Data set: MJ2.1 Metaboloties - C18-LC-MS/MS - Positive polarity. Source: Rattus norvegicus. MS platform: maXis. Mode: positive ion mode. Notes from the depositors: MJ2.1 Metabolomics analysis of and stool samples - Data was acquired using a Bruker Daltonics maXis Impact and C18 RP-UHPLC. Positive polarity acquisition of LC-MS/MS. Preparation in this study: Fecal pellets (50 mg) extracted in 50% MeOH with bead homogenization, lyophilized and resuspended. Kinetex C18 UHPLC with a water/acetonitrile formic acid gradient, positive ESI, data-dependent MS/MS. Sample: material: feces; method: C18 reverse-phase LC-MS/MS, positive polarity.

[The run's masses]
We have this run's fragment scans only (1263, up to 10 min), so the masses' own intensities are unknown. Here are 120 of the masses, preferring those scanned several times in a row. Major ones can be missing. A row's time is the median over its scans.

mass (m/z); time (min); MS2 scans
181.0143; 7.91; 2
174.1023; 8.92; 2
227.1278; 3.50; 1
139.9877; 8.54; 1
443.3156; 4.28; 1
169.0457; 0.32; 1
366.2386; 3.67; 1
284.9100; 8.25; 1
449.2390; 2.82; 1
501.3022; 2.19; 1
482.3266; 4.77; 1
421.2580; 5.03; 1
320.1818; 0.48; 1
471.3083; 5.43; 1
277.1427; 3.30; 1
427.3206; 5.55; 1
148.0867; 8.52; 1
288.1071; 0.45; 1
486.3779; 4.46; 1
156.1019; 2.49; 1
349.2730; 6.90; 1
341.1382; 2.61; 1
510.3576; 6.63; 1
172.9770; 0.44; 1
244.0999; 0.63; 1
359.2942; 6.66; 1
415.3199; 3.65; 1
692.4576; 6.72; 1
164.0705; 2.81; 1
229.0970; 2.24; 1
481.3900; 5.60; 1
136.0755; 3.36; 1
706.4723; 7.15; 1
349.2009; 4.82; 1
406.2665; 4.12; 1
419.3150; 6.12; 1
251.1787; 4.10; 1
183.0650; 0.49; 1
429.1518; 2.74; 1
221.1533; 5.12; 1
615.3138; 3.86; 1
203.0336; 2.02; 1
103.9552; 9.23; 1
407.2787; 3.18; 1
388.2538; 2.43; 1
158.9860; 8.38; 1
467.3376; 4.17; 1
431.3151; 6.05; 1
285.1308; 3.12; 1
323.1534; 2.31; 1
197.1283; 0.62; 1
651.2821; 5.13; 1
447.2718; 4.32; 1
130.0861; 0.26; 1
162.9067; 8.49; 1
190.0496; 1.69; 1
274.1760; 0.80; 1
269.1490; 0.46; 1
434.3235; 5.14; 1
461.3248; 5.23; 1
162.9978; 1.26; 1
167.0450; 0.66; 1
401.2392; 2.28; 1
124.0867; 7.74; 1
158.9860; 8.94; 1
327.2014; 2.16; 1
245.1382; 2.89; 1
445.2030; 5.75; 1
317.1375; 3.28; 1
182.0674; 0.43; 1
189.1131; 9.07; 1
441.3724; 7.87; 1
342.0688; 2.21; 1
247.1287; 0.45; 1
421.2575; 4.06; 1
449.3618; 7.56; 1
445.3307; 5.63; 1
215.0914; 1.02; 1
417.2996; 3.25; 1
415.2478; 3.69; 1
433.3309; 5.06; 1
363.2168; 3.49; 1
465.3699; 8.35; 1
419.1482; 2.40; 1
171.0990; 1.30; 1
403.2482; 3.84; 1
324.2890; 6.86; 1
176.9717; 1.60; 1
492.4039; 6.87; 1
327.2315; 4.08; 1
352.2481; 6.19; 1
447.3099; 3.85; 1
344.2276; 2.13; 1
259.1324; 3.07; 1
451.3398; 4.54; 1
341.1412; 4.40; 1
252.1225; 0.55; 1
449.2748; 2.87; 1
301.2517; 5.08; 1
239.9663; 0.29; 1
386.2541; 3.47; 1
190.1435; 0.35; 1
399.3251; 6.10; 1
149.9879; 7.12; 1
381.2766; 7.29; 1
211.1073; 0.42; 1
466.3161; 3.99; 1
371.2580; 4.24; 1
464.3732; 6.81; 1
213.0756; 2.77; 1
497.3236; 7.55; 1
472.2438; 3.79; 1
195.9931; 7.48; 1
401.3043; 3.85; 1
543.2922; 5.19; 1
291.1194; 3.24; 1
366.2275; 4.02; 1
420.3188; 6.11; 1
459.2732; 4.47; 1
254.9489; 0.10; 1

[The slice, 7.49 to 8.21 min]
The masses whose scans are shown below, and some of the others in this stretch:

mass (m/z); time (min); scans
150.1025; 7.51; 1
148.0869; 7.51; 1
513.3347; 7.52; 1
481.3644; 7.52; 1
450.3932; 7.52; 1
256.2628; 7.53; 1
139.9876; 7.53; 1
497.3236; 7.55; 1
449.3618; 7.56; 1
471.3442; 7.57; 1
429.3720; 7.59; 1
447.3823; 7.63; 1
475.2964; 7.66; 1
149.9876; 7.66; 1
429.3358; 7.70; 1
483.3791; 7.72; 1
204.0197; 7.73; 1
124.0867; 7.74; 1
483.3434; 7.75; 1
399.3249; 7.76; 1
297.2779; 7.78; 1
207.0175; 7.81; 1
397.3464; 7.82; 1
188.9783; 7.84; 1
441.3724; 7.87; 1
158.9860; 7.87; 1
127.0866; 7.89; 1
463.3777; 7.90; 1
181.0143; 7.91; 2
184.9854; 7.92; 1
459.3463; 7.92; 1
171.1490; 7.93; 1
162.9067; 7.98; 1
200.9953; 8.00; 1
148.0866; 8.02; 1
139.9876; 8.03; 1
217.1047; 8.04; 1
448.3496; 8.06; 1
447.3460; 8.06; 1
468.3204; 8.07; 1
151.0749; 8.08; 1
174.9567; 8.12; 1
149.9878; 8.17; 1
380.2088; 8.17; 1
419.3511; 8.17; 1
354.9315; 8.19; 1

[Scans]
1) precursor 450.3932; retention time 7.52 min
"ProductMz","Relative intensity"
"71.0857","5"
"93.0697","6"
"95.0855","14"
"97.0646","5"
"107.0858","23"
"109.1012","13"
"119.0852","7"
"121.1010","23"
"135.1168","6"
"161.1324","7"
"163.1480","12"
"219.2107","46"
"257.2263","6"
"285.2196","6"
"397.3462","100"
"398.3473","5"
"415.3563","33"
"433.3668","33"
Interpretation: Ion formula C28H52NO3+; adduct and structure open.

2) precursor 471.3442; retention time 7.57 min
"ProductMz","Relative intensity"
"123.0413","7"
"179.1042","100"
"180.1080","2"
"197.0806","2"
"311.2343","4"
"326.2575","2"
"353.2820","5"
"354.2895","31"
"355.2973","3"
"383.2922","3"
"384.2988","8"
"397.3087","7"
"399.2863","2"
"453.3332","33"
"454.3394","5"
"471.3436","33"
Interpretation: Tentative composition C28H48NaO4+. Another ion of the same compound would help confirm this.

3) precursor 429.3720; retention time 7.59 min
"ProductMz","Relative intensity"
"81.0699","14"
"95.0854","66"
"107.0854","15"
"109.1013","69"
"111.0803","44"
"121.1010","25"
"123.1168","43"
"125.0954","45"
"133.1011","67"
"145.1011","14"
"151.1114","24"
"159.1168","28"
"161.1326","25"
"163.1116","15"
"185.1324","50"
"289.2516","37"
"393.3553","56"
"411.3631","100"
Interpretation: Fragments: 411.3631 C29H47O+, 133.1011 C10H13+, 109.1013 C8H13+, 95.0854 C7H11+. Ion formula C29H49O2+; adduct and structure open. Likely class: Steroids and steroid derivatives.

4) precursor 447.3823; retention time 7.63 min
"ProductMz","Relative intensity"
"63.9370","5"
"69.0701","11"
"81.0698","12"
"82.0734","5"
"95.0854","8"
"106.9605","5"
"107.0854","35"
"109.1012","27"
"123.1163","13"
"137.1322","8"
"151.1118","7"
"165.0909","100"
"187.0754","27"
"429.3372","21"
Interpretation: Ion formula C29H51O3+; adduct and structure open. Likely class: Prenol lipids.

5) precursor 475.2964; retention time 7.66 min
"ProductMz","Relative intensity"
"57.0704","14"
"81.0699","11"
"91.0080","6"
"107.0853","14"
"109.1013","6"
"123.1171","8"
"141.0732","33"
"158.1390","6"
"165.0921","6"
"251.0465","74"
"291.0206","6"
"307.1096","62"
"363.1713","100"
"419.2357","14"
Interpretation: Tentatively bis(2,4-ditert-butylphenyl) hydrogen phosphate, CC(C)(C)c1ccc(OP(=O)(O)Oc2ccc(C(C)(C)C)cc2C(C)(C)C)c(C(C)(C)C)c1 (C28H43O4P, [M+H]+). Likely class: Organic phosphoric acids and derivatives.
Structure candidates for C28H43O4P [M+H]+, most likely first: bis(2,4-ditert-butylphenyl) hydrogen phosphate, CC(C)(C)c1ccc(OP(=O)(O)Oc2ccc(C(C)(C)C)cc2C(C)(C)C)c(C(C)(C)C)c1, p=56%; none of these, p=44%

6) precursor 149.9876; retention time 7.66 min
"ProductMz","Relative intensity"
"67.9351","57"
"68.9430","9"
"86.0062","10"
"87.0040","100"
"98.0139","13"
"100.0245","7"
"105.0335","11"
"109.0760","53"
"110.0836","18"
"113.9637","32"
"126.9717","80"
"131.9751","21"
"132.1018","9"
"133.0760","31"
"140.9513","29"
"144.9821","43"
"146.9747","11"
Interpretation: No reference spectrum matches. No confident formula.

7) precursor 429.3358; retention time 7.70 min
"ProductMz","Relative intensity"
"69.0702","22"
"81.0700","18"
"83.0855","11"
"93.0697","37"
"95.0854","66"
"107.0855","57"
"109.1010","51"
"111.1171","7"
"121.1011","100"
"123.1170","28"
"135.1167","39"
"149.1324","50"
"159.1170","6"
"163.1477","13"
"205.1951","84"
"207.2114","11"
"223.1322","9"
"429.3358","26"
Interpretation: Ion formula C28H45O3+; adduct and structure open.

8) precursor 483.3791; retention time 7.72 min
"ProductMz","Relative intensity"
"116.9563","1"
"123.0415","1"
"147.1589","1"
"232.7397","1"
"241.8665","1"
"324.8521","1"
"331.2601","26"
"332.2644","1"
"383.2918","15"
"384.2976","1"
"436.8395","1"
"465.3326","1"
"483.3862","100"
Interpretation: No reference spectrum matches. Tentative formulas, best first: C27H51N2O5+, score 0.46.

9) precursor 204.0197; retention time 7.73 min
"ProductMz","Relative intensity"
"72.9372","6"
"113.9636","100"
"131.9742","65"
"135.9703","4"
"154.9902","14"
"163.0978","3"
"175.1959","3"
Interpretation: Likely inorganic or metal-containing ion.

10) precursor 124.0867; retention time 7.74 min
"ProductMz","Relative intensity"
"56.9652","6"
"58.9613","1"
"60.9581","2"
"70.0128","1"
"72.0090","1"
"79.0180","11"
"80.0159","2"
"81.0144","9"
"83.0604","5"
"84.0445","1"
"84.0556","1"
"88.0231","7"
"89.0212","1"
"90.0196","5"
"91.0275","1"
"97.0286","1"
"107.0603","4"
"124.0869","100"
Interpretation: Assigned ions: 107.0603 C6H7N2+, 84.0556 C3H6N3+, 83.0604 C4H7N2+. Tentative composition C6H10N3+.

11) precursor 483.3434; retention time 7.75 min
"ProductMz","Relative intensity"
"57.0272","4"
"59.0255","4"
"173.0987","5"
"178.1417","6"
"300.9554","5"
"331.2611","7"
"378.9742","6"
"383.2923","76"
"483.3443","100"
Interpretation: Ion C29H48NaO4+, likely [M+Na]+ of C29H48O4; structure open.

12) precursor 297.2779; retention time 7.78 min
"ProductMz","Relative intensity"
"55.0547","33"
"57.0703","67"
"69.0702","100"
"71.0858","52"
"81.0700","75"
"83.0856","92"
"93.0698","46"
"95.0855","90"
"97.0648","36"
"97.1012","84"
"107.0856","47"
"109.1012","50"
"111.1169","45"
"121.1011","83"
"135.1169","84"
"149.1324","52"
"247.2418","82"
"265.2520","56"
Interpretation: Fragment formulas: 97.1012 C7H13+, 95.0855 C7H11+, 83.0856 C6H11+, 69.0702 C5H9+. Tentatively the lipid FA 18:1 methyl ester (C19H36O2, [M+H]+).

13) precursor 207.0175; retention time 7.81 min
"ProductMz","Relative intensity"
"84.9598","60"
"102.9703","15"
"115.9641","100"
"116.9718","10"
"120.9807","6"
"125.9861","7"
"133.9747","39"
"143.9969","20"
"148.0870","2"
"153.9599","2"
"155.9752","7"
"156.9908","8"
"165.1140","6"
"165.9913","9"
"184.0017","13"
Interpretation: Likely inorganic or metal-containing ion.

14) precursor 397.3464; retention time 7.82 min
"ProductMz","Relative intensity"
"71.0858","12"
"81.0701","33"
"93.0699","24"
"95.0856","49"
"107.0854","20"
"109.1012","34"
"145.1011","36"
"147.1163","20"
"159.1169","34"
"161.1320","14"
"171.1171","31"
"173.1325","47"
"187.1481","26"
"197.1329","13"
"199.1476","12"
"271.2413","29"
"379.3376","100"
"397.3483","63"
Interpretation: Ion formula C28H45O+; adduct and structure open. Likely class: Steroids and steroid derivatives.

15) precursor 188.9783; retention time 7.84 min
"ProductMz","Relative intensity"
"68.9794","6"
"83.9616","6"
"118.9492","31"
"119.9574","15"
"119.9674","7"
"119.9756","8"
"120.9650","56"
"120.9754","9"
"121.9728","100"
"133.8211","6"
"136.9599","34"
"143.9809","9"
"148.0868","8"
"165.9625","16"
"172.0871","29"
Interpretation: Likely inorganic or metal-containing ion.

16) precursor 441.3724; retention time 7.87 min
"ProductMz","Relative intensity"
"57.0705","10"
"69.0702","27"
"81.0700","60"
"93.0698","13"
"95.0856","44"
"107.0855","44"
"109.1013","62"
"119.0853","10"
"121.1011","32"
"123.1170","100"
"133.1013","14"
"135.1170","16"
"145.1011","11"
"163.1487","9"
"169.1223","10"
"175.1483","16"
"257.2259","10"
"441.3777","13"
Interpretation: Ion formula C30H49O2+; adduct and structure open. Likely class: Prenol lipids.

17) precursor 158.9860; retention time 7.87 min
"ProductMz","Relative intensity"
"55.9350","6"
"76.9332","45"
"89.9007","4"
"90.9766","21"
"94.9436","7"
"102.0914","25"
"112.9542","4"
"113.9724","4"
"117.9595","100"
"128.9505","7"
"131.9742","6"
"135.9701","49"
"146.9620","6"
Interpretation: Likely inorganic or metal-containing ion.

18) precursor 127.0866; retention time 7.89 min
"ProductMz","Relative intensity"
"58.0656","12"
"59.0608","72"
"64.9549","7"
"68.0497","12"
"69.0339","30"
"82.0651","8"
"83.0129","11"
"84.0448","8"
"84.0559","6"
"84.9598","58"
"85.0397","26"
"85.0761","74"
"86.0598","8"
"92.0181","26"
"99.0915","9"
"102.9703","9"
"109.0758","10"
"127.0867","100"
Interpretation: Tentatively 2,4-dimethyl-4,5-dihydro-1H-pyrimidin-6-one, CC1=NC(C)CC(=O)N1 (C6H10N2O, [M+H]+).
Structure candidates for C6H10N2O [M+H]+, most likely first: 2,4-dimethyl-4,5-dihydro-1H-pyrimidin-6-one, CC1=NC(C)CC(=O)N1, p=62%; 2-methyl-1,4,5,6-tetrahydro-1,3-diazepin-7-one, CC1=NCCCC(=O)N1, p=4%; none of these, p=34%

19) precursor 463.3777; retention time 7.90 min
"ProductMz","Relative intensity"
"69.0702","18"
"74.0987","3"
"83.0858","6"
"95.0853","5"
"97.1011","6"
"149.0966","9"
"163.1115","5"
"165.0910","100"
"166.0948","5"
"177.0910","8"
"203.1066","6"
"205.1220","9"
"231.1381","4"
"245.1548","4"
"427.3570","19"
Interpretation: [M+H]+ of C29H50O4; a weak lead is Cc1c(C)c2c(c(C)c1O)CCC(C)(CCCC(C)CCCC(C)(O)CCCC(C)(C)O)O2 or something close to it.
Structure candidates for C29H50O4 [M+H]+, most likely first: Cc1c(C)c2c(c(C)c1O)CCC(C)(CCCC(C)CCCC(C)(O)CCCC(C)(C)O)O2, p=15%; Cc1c(C)c2c(c(C)c1O)CCC(C)(CCCC(C)CC(O)CC(C)CCCC(C)(C)O)O2, p=5%; none of these, p=80%

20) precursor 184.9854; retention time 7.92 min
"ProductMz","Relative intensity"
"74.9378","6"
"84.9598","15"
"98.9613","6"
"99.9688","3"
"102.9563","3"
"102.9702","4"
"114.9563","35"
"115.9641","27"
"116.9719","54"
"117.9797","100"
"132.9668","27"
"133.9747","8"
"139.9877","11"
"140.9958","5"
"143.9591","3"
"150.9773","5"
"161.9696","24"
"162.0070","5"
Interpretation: Likely inorganic or metal-containing ion.

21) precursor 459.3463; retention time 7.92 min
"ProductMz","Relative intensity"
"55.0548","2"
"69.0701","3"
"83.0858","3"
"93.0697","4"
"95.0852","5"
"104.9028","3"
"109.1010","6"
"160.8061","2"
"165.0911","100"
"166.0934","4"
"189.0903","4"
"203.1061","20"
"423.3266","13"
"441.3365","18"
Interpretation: Ion formula C29H47O4+; adduct and structure open. Likely class: Prenol lipids.

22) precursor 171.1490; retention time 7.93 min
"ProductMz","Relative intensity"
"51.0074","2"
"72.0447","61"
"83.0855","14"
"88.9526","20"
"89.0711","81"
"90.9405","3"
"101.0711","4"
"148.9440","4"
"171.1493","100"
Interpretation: Tentatively 3-Cyclohexyl-1,1-dimethylurea, CN(C)C(=O)NC1CCCCC1 (C9H18N2O, [M+H]+).
Structure candidates for C9H18N2O [M+H]+, most likely first: 3-Cyclohexyl-1,1-dimethylurea, CN(C)C(=O)NC1CCCCC1, p=65%; none of these, p=35%

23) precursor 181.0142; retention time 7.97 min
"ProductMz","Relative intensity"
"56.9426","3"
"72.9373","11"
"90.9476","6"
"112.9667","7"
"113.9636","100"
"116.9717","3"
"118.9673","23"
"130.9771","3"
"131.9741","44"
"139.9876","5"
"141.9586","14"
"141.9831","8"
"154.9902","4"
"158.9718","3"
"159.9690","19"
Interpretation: Likely inorganic or metal-containing ion.

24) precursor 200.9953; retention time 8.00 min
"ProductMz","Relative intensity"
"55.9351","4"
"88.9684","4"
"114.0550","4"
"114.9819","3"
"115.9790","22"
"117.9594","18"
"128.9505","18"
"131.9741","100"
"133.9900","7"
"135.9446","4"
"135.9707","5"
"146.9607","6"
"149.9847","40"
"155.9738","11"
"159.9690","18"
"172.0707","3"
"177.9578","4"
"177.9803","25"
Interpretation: Likely inorganic or metal-containing ion.

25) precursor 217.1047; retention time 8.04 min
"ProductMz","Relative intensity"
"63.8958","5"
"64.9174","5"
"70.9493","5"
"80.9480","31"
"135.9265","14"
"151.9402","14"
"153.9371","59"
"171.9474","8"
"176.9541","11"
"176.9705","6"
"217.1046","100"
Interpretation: Likely inorganic or metal-containing ion.

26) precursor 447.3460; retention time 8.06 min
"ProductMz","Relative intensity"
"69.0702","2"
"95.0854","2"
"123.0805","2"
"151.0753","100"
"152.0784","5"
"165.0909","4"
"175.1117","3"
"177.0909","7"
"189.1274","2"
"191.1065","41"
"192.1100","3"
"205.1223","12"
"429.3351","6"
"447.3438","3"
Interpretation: Fragments: 205.1223 C13H17O2+, 191.1065 C12H15O2+, 151.0753 C9H11O2+. Ion formula C28H47O4+; adduct and structure open. Likely class: Prenol lipids.

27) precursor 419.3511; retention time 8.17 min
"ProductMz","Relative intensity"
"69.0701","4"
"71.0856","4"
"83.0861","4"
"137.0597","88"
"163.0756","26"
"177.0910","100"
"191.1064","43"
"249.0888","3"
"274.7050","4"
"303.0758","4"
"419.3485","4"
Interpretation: Fragments: 191.1064 C12H15O2+, 177.0910 C11H13O2+, 137.0597 C8H9O2+. Ion formula C27H47O3+; adduct and structure open. Likely class: Prenol lipids.

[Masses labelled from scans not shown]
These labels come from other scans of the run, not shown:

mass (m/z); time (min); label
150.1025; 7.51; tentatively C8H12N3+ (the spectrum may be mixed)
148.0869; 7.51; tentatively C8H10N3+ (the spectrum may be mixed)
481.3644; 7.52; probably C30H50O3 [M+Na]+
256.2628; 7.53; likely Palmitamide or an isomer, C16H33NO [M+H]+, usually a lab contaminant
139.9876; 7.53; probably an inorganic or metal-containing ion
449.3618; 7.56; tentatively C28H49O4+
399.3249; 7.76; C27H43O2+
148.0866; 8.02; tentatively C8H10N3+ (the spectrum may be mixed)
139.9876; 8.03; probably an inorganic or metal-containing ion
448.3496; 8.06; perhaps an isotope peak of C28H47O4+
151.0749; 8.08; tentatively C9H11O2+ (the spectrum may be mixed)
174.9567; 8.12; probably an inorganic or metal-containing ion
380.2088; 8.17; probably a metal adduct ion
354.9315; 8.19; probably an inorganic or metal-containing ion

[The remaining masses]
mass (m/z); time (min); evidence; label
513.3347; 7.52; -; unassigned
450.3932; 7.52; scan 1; C28H52NO3+
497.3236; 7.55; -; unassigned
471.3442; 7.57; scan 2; tentatively C28H48NaO4+
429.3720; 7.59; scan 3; C29H49O2+
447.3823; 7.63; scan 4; C29H51O3+
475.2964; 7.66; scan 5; tentatively bis(2,4-ditert-butylphenyl) hydrogen phosphate, C28H43O4P [M+H]+, usually a lab contaminant
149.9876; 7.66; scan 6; unassigned
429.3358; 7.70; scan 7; C28H45O3+
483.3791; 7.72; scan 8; unassigned
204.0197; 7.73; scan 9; probably an inorganic or metal-containing ion
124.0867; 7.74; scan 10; tentatively C6H10N3+
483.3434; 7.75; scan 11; probably C29H48O4 [M+Na]+
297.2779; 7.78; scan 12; tentatively FA 18:1 methyl ester, C19H36O2 [M+H]+
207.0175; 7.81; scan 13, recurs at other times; probably an inorganic or metal-containing ion (perhaps background, or a peak's tail)
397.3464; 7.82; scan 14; C28H45O+
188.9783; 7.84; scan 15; probably an inorganic or metal-containing ion
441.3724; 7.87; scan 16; C30H49O2+
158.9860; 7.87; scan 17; probably an inorganic or metal-containing ion
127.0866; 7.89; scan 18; tentatively 2,4-dimethyl-4,5-dihydro-1H-pyrimidin-6-one, C6H10N2O [M+H]+
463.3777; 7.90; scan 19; tentatively Cc1c(C)c2c(c(C)c1O)CCC(C)(CCCC(C)CCCC(C)(O)CCCC(C)(C)O)O2 or an isomer, C29H50O4 [M+H]+
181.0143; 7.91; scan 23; probably an inorganic or metal-containing ion
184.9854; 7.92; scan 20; probably an inorganic or metal-containing ion
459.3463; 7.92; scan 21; C29H47O4+
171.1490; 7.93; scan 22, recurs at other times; tentatively 3-Cyclohexyl-1,1-dimethylurea, C9H18N2O [M+H]+ (perhaps background, or a peak's tail)
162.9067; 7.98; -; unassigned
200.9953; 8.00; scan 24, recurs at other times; probably an inorganic or metal-containing ion (perhaps background, or a peak's tail)
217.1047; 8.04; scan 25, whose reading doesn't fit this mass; unassigned
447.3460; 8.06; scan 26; C28H47O4+
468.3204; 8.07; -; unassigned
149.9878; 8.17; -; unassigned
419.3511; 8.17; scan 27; C27H47O3+